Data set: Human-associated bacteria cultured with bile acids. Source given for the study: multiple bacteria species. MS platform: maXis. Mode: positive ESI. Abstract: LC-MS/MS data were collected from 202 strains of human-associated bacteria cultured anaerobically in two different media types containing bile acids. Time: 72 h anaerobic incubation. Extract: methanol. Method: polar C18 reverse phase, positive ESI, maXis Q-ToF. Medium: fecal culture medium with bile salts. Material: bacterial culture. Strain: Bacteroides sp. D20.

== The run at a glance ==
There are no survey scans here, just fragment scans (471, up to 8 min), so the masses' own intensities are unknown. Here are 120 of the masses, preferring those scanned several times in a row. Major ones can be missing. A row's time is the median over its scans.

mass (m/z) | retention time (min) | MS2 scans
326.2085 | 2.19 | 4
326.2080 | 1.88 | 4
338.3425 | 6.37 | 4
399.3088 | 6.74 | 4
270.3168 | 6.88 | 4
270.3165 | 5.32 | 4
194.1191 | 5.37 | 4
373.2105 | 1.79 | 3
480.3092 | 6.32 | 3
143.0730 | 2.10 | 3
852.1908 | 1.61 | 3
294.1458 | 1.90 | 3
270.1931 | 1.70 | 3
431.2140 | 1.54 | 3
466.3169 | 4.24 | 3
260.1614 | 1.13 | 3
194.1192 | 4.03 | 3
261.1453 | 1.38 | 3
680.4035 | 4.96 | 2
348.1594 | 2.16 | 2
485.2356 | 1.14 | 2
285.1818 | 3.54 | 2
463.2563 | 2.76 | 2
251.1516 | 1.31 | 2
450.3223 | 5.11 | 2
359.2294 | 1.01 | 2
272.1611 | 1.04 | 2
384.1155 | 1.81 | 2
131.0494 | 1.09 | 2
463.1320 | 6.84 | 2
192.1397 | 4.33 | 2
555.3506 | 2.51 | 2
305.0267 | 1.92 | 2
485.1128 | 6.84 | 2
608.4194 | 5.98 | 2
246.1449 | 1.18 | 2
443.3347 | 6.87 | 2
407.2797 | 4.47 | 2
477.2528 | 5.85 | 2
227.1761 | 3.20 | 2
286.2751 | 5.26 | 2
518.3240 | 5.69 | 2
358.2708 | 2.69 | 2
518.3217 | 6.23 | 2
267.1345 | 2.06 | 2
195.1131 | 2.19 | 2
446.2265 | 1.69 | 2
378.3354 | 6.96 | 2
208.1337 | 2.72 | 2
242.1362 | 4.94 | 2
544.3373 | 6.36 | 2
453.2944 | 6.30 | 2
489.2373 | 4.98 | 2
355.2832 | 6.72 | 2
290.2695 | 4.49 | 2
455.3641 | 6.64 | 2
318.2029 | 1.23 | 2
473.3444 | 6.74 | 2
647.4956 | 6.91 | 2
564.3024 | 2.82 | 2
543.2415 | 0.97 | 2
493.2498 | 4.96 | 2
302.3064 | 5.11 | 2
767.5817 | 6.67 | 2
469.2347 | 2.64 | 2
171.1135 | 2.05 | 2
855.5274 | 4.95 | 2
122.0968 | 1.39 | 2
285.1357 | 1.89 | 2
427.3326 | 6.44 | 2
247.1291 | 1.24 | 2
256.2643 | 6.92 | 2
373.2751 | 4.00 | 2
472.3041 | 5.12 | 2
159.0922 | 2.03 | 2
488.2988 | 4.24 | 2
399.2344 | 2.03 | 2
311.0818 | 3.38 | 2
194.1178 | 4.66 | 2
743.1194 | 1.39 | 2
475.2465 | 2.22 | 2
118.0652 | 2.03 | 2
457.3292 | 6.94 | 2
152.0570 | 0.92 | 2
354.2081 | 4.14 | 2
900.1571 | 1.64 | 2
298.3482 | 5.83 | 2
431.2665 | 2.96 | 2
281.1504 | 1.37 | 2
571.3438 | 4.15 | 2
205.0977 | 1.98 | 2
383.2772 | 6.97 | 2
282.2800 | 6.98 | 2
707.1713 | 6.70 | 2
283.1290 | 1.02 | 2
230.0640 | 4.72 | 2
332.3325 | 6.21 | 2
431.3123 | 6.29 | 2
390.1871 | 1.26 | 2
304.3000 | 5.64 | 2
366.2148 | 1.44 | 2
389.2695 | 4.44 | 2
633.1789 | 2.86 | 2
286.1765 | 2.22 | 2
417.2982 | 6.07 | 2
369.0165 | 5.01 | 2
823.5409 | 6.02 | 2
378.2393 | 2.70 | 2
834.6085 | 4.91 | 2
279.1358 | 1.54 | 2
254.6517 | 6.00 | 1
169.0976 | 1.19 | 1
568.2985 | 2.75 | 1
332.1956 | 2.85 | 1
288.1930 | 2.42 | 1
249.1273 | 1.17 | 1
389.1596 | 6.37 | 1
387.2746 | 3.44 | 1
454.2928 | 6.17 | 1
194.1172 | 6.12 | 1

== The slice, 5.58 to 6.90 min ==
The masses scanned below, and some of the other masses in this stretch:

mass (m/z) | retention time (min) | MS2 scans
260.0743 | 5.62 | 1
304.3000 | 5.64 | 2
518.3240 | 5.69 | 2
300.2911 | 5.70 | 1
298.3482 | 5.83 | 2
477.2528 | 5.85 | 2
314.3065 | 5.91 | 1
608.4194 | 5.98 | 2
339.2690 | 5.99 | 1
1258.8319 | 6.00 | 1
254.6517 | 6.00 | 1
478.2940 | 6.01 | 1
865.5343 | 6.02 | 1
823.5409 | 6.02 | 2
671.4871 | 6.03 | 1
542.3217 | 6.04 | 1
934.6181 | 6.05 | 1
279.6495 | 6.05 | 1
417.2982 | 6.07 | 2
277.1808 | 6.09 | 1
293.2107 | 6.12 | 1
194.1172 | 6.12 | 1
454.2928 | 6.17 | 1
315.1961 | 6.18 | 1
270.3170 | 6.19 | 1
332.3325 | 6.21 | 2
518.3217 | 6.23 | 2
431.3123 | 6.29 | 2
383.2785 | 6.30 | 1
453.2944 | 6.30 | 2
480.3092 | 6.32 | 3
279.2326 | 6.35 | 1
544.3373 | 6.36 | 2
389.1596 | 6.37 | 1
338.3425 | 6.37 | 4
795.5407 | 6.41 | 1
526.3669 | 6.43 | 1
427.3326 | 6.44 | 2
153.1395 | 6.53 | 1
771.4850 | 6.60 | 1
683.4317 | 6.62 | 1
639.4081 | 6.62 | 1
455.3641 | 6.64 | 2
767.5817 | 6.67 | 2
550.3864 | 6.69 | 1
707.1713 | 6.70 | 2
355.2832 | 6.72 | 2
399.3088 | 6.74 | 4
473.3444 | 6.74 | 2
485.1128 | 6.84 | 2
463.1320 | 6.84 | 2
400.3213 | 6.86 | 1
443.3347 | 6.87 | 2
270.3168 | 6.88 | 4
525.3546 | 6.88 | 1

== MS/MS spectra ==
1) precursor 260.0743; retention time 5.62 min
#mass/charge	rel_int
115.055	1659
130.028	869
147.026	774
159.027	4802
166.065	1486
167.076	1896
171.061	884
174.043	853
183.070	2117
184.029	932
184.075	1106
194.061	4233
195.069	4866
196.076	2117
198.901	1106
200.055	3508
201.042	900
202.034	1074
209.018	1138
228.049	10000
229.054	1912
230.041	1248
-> Best ion formula, uncertain: C14H14NO2S+. Estimated probability 0.89.
Peak formulas, by exact mass: 115.055: C9H7+; 147.026: C9H7S+; 159.027: C10H7S+; 166.065: C12H8N+ (C2H6O2S lost); 184.075: C12H10NO+ (C2H4OS lost); 194.061: C13H8NO+; 195.069: C13H9NO+•; 196.076: C13H10NO+ (CH4OS lost); 202.034: C11H8NOS+ (C3H6O lost); 228.049: C13H10NOS+ (CH4O lost); 230.041: C13H10O2S+•

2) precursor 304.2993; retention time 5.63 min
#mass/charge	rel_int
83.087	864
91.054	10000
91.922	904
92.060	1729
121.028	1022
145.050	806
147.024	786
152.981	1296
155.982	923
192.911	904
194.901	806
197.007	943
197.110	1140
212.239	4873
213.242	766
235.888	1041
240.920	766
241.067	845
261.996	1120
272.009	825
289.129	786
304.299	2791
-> The ion is C21H38N+.

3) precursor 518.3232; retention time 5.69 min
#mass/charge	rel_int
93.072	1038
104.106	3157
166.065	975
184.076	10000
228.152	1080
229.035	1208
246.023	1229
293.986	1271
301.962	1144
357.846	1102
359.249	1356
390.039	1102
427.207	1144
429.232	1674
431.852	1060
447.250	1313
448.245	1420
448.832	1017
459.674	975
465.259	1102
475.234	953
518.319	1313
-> Best ion formula, uncertain: C26H49NO7P+. Estimated probability 0.53. Class: Glycerophospholipids.
Peak formulas, by exact mass: 104.106: C5H14NO+; 166.065: C12H8N+; 184.076: C12H10NO+; 447.250: C22H40O7P+ (C4H9N lost); 448.245: C21H39NO7P+ (C5H10 lost); 518.319: precursor

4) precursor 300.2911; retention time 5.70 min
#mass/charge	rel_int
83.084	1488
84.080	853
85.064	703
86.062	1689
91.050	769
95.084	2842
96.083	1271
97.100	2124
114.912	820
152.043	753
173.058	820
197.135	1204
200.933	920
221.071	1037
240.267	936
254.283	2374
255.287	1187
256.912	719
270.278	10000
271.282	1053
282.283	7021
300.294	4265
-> C18H38NO2+; most likely C18H37NO2 as [M+H]+. No structure assigned.

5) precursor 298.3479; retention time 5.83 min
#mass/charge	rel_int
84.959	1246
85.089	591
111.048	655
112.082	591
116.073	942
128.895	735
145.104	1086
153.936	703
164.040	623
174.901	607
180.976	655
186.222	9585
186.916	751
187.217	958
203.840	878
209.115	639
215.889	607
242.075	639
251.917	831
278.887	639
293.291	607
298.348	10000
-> Best ion formula, uncertain: C20H44N+. Estimated probability 0.80.
Peak formulas, by exact mass: 186.222: C12H28N+; 298.348: precursor

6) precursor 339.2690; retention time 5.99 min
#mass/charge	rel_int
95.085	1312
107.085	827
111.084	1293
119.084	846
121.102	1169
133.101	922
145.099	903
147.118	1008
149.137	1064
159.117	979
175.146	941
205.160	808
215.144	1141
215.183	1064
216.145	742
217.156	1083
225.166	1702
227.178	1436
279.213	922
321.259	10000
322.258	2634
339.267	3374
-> Best ion formula, uncertain: C24H35O+. Estimated probability 0.73.
Peak formulas, by exact mass: 95.085: C7H11+; 107.085: C8H11+; 121.102: C9H13+; 133.101: C10H13+; 159.117: C12H15+; 205.160: C14H21O+; 215.144: C15H19O+; 227.178: C17H23+; 279.213: C21H27+ (C3H8O lost); 321.259: C24H33+ (H2O lost); 339.267: precursor
Structure candidates for C24H34O [M+H]+, most likely first: 11% CC12CCC3C(CCC4CC(=C5C=CC=C5)CCC43C)C1CCC2O; 6% CC(=O)C1CCC2C3CCC4CC(=C5C=C5)CCC4(C)C3CCC12C; 83% something else

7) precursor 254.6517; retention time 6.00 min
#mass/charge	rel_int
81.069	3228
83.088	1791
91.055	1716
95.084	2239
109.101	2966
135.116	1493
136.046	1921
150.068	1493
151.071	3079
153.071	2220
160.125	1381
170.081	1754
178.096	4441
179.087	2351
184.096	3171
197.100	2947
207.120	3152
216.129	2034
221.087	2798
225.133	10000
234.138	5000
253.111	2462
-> Unassigned.

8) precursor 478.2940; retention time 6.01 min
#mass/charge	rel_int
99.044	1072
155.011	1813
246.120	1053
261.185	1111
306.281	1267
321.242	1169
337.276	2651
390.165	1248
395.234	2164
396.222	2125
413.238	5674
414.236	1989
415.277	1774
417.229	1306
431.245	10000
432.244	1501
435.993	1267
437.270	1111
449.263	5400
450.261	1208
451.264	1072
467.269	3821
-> The ion is C23H45NO7P+. A better scan would help confirm this.

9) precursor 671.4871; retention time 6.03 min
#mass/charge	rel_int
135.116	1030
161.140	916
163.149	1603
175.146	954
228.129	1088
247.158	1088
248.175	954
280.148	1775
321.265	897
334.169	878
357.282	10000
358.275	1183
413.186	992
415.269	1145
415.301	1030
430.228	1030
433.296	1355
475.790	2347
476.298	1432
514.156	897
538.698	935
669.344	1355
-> Best ion formula, uncertain: C41H67O7+. A better scan would help confirm this.

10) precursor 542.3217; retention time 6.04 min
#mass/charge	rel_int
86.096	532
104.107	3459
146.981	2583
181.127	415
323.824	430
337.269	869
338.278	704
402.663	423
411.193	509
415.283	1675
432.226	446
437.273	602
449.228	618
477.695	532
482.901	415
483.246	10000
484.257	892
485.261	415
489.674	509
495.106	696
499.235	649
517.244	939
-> Tentatively the lipid LPC 18:2 (C26H50NO7P, [M+Na]+). Estimated probability 0.58.
Peak formulas, by exact mass: 86.096: C5H12N+; 104.107: C5H14NO+; 146.981: C2H5NaO4P+; 411.193: C19H33NaO6P+; 483.246: C23H41NaO7P+ (C3H9N lost)

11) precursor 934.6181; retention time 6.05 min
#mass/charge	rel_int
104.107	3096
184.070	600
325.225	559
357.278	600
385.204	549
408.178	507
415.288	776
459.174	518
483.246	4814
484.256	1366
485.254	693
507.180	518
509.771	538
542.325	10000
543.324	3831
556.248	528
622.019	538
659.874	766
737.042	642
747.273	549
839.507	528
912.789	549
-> Best ion formula, uncertain: C50H90NNaO11P+. This ion alone may not settle the call. Estimated probability 0.72.
Peak formulas, by exact mass: 104.107: C5H14NO+; 543.324: C30H49NaO5P+

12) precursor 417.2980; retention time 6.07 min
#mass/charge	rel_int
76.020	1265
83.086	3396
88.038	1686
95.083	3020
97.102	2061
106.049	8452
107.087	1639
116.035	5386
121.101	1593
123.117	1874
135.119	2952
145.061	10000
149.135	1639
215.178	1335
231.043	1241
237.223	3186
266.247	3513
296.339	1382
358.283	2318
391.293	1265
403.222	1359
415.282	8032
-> Best ion formula, uncertain: C21H41N2O6+. A better scan would help confirm this. Estimated probability 0.66.
Peak formulas, by exact mass: 83.086: C6H11+; 97.102: C7H13+; 106.049: C3H8NO3+; 116.035: C4H6NO3+; 121.101: C9H13+; 123.117: C9H15+; 145.061: C5H9N2O3+; 215.178: C16H23+; 237.223: C16H29O+; 266.247: C17H32NO+
Structure candidates for C21H40N2O6 [M+H]+, most likely first: 9% CCCCCCCCCCCCCC(O)CC(=O)NCC(=O)NC(CO)C(=O)O (in silico); 4% CC(C)CCCCCCCCCCC(O)CC(=O)NCC(=O)NC(CO)C(=O)O (in silico); 87% something else

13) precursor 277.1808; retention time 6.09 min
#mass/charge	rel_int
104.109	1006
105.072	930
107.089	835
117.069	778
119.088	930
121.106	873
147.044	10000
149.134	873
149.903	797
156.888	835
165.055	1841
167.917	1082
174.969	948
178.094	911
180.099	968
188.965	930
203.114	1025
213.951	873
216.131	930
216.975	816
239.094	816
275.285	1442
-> Best ion formula, uncertain: C17H25O3+. Estimated probability 0.88.
Peak formulas, by exact mass: 117.069: C9H9+; 147.044: C9H7O2+; 149.134: C11H17+; 165.055: C9H9O3+

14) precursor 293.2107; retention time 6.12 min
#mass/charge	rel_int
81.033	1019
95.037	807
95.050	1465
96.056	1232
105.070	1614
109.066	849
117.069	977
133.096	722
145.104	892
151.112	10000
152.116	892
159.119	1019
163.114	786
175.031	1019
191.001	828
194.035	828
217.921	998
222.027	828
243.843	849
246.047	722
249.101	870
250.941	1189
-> C18H29O3+; most likely C18H28O3 as [M+H]+. No structure assigned. Estimated probability 0.73.
Peak formulas, by exact mass: 81.033: C5H5O+; 95.050: C6H7O+; 105.070: C8H9+; 109.066: C7H9O+; 151.112: C10H15O+
Structure candidates for C18H28O3 [M+H]+, most likely first: 14% Mueggelone, CCC=CCC1OC1C=CC1CCCCCCCC(=O)O1; 5% CCC(=O)C12C(=O)C(C)(O)CCC1C(C)CC2C=C(C)C; 81% something else

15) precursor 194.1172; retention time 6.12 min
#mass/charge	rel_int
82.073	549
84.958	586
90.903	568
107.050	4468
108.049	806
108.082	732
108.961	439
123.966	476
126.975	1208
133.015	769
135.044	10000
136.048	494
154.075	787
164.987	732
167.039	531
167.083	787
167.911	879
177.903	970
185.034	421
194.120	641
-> The ion is C11H16NO2+. A better scan would help confirm this. Estimated probability 0.97.
Peak formulas, by exact mass: 107.050: C7H7O+ (C4H9NO lost); 108.082: C7H10N+ (C4H6O2 lost); 135.044: C8H7O2+ (C3H9N lost)

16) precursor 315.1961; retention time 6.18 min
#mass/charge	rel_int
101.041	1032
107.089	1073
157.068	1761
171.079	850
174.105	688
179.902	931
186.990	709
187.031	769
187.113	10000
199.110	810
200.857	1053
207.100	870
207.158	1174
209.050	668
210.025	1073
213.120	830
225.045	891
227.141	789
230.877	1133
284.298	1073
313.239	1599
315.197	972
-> [M+H]+ of C20H26O3; a weak lead is CC(C)c1ccc2c(c1)C(=O)CC1C(C)(C(=O)O)CCCC21C or something close to it. Some main peaks are unassigned, so the spectrum may be mixed.

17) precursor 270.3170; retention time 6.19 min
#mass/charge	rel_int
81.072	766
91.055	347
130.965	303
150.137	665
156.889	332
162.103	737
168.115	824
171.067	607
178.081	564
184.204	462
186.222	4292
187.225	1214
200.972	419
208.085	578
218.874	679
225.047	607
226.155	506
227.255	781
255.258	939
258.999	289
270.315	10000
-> Best ion formula, uncertain: C18H40N+.

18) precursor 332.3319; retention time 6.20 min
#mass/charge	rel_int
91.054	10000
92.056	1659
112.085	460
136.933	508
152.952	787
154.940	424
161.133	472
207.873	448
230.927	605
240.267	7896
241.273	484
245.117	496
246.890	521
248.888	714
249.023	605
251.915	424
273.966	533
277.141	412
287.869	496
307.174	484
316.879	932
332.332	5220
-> [M]+ of C23H42N; a weak lead is Benzyl-dimethyl-tetradecylammonium, CCCCCCCCCCCCCC[N+](C)(C)Cc1ccccc1 or something close to it. A better scan would help confirm this. Estimated probability 0.52.
Peak formulas, by exact mass: 91.054: C7H7+; 161.133: C12H17+; 240.267: C16H34N+ (C7H8 lost); 332.332: precursor

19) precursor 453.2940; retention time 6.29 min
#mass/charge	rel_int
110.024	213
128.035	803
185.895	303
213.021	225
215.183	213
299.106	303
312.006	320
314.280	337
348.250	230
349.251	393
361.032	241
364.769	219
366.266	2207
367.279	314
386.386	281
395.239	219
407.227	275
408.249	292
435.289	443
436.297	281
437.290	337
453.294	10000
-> C22H42N2NaO6+; most likely C22H42N2O6 as [M+Na]+. No structure assigned. A better scan would help confirm this. Estimated probability 0.93.
Peak formulas, by exact mass: 110.024: C5H4NO2+; 128.035: C5H6NO3+; 314.280: C20H37NNa+; 348.250: C19H35NNaO3+; 349.251: C20H33N2O3+; 366.266: C21H36NO4+; 367.279: C17H39N2O6+ (C5H3Na lost); 395.239: C20H36NaO6+ (C2H6N2 lost); 453.294: precursor

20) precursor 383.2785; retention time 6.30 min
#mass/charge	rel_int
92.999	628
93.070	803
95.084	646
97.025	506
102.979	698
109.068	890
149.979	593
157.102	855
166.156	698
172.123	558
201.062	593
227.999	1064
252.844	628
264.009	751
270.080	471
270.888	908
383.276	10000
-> Best ion formula, uncertain: C20H40NaO5+. This ion alone may not settle the call.

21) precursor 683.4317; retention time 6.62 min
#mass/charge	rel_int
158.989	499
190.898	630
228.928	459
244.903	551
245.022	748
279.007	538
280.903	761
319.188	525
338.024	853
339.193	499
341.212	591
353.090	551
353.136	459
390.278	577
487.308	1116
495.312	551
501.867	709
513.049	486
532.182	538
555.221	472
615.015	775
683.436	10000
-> Unassigned.

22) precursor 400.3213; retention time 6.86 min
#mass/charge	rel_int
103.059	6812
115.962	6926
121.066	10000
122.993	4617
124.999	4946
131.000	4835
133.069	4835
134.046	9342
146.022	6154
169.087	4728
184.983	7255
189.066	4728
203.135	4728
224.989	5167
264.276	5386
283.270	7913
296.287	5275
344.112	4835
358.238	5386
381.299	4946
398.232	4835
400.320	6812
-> Best ion formula, uncertain: C26H42NO2+. Some main peaks are unassigned, so the spectrum may be mixed.

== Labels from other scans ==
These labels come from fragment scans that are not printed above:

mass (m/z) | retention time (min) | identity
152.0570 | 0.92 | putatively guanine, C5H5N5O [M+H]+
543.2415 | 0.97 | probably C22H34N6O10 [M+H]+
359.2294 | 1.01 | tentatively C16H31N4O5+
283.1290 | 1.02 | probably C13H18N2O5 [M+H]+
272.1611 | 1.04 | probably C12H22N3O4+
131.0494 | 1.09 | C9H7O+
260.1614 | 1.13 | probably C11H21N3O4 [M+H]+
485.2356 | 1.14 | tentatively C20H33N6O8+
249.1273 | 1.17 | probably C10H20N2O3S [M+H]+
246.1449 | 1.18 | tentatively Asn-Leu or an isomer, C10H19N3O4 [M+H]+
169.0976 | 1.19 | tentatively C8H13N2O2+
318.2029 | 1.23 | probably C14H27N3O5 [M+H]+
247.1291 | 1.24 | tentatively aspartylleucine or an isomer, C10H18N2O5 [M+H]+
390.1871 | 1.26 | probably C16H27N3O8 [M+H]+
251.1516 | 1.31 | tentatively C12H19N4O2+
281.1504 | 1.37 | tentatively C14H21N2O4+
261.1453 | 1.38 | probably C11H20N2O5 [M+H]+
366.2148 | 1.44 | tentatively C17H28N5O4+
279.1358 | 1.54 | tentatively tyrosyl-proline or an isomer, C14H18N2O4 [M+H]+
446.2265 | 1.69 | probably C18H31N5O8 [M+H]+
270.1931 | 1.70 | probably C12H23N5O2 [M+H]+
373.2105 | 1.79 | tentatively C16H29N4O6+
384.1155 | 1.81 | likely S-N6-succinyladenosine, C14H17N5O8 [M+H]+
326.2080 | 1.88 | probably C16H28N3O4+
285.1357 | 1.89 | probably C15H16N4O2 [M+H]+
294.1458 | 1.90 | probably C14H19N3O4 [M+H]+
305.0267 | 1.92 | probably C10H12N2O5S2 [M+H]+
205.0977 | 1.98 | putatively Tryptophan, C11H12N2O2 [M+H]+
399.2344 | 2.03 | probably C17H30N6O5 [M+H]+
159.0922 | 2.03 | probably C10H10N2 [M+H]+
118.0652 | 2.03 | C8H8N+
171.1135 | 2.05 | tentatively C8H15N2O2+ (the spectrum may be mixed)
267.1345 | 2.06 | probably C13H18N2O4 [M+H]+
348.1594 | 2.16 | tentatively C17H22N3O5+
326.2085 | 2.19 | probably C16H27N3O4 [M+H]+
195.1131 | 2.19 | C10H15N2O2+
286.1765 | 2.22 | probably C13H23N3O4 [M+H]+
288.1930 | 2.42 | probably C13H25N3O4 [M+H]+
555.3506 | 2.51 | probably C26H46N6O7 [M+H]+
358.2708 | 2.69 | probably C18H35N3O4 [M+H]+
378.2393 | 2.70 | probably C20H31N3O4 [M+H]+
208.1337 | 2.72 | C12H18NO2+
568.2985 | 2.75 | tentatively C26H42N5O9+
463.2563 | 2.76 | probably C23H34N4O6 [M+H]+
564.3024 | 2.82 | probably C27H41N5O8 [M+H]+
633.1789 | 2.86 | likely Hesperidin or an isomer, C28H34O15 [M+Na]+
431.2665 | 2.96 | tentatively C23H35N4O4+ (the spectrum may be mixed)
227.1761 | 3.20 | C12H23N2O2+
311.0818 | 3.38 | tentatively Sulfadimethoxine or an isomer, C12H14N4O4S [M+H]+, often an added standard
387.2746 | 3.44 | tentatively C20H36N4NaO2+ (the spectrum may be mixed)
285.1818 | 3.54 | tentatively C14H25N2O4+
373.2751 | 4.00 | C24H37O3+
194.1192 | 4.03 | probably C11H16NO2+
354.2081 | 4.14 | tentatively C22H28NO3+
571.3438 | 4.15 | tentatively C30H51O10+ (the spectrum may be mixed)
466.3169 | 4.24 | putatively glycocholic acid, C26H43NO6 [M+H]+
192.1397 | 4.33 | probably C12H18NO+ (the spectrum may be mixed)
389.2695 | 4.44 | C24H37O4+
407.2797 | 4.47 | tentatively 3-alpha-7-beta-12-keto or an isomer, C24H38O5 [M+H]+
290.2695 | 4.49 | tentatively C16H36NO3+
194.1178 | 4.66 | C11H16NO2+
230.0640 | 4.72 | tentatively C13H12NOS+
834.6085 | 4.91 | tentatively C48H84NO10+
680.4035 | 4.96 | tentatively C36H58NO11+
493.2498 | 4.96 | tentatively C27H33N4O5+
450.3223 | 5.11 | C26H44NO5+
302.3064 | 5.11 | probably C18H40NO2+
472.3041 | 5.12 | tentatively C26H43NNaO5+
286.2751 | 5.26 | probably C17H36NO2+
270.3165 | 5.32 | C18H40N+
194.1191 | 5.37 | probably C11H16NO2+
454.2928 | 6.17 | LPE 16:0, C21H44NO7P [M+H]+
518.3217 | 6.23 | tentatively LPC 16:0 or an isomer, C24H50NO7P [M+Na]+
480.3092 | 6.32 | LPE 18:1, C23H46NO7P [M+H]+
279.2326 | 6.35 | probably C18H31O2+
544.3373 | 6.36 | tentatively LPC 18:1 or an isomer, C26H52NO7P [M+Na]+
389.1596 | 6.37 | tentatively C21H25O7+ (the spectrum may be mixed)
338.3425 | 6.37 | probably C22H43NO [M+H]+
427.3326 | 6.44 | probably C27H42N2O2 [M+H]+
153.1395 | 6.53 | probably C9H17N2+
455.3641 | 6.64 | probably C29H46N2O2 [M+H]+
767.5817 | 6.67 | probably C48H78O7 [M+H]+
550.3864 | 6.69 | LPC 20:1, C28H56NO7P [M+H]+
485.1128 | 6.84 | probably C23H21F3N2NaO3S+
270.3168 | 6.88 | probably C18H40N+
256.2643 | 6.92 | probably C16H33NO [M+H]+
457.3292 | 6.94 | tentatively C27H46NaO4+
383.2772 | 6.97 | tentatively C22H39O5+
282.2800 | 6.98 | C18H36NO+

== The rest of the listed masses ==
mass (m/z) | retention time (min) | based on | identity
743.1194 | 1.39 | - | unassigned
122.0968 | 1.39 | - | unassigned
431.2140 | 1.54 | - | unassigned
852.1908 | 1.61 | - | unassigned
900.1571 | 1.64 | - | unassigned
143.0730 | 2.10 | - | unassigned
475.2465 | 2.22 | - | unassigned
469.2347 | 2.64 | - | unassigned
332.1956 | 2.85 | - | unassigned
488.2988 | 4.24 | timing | probably [M+Na]+ of the molecule that gives 466.3169 (putatively glycocholic acid)
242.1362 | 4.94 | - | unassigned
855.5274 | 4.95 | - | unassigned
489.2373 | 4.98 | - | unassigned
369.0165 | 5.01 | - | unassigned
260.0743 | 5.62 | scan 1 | tentatively C14H14NO2S+
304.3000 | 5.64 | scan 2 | probably C21H38N+
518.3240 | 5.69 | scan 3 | tentatively C26H49NO7P+
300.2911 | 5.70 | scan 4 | probably C18H37NO2 [M+H]+
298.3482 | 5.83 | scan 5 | tentatively C20H44N+
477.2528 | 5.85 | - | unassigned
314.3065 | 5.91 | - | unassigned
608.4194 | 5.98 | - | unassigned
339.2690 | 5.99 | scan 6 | tentatively C24H35O+
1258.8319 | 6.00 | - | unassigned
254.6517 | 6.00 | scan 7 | unassigned
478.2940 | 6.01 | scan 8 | probably C23H45NO7P+
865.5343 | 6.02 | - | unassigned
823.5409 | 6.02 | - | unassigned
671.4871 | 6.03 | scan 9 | tentatively C41H67O7+
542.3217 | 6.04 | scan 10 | tentatively LPC 18:2, C26H50NO7P [M+Na]+
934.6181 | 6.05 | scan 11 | tentatively C50H90NNaO11P+
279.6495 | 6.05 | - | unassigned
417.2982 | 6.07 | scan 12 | tentatively C21H41N2O6+
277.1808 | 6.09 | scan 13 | tentatively C17H25O3+
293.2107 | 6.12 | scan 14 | probably C18H28O3 [M+H]+
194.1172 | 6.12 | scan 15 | probably C11H16NO2+
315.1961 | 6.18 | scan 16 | tentatively CC(C)c1ccc2c(c1)C(=O)CC1C(C)(C(=O)O)CCCC21C or an isomer, C20H26O3 [M+H]+ (the spectrum may be mixed)
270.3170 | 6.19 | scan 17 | tentatively C18H40N+
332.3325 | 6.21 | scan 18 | tentatively Benzyl-dimethyl-tetradecylammonium or an isomer, C23H42N [M]+, usually a lab contaminant
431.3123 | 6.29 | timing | probably [M+H]+ of the molecule that gives 453.2944 (C22H42N2O6)
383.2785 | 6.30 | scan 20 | tentatively C20H40NaO5+
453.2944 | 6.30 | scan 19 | probably C22H42N2O6 [M+Na]+
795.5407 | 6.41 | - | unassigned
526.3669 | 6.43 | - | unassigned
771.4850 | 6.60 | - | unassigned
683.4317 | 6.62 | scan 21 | unassigned
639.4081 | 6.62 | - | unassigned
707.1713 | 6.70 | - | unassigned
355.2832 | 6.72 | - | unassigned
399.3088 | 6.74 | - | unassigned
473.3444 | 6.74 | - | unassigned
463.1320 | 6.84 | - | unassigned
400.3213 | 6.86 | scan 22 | tentatively C26H42NO2+ (the spectrum may be mixed)
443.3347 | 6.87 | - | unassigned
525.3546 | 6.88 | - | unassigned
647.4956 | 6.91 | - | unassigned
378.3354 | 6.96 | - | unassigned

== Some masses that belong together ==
- At 4.24 min, 2 masses probably come from one molecule, putatively glycocholic acid (C26H43NO6): 466.3169 [M+H]+ and 488.2988 [M+Na]+.
- At 6.30 min, 2 masses probably come from one molecule, C22H42N2O6: 453.2944 [M+Na]+ and 431.3123 [M+H]+.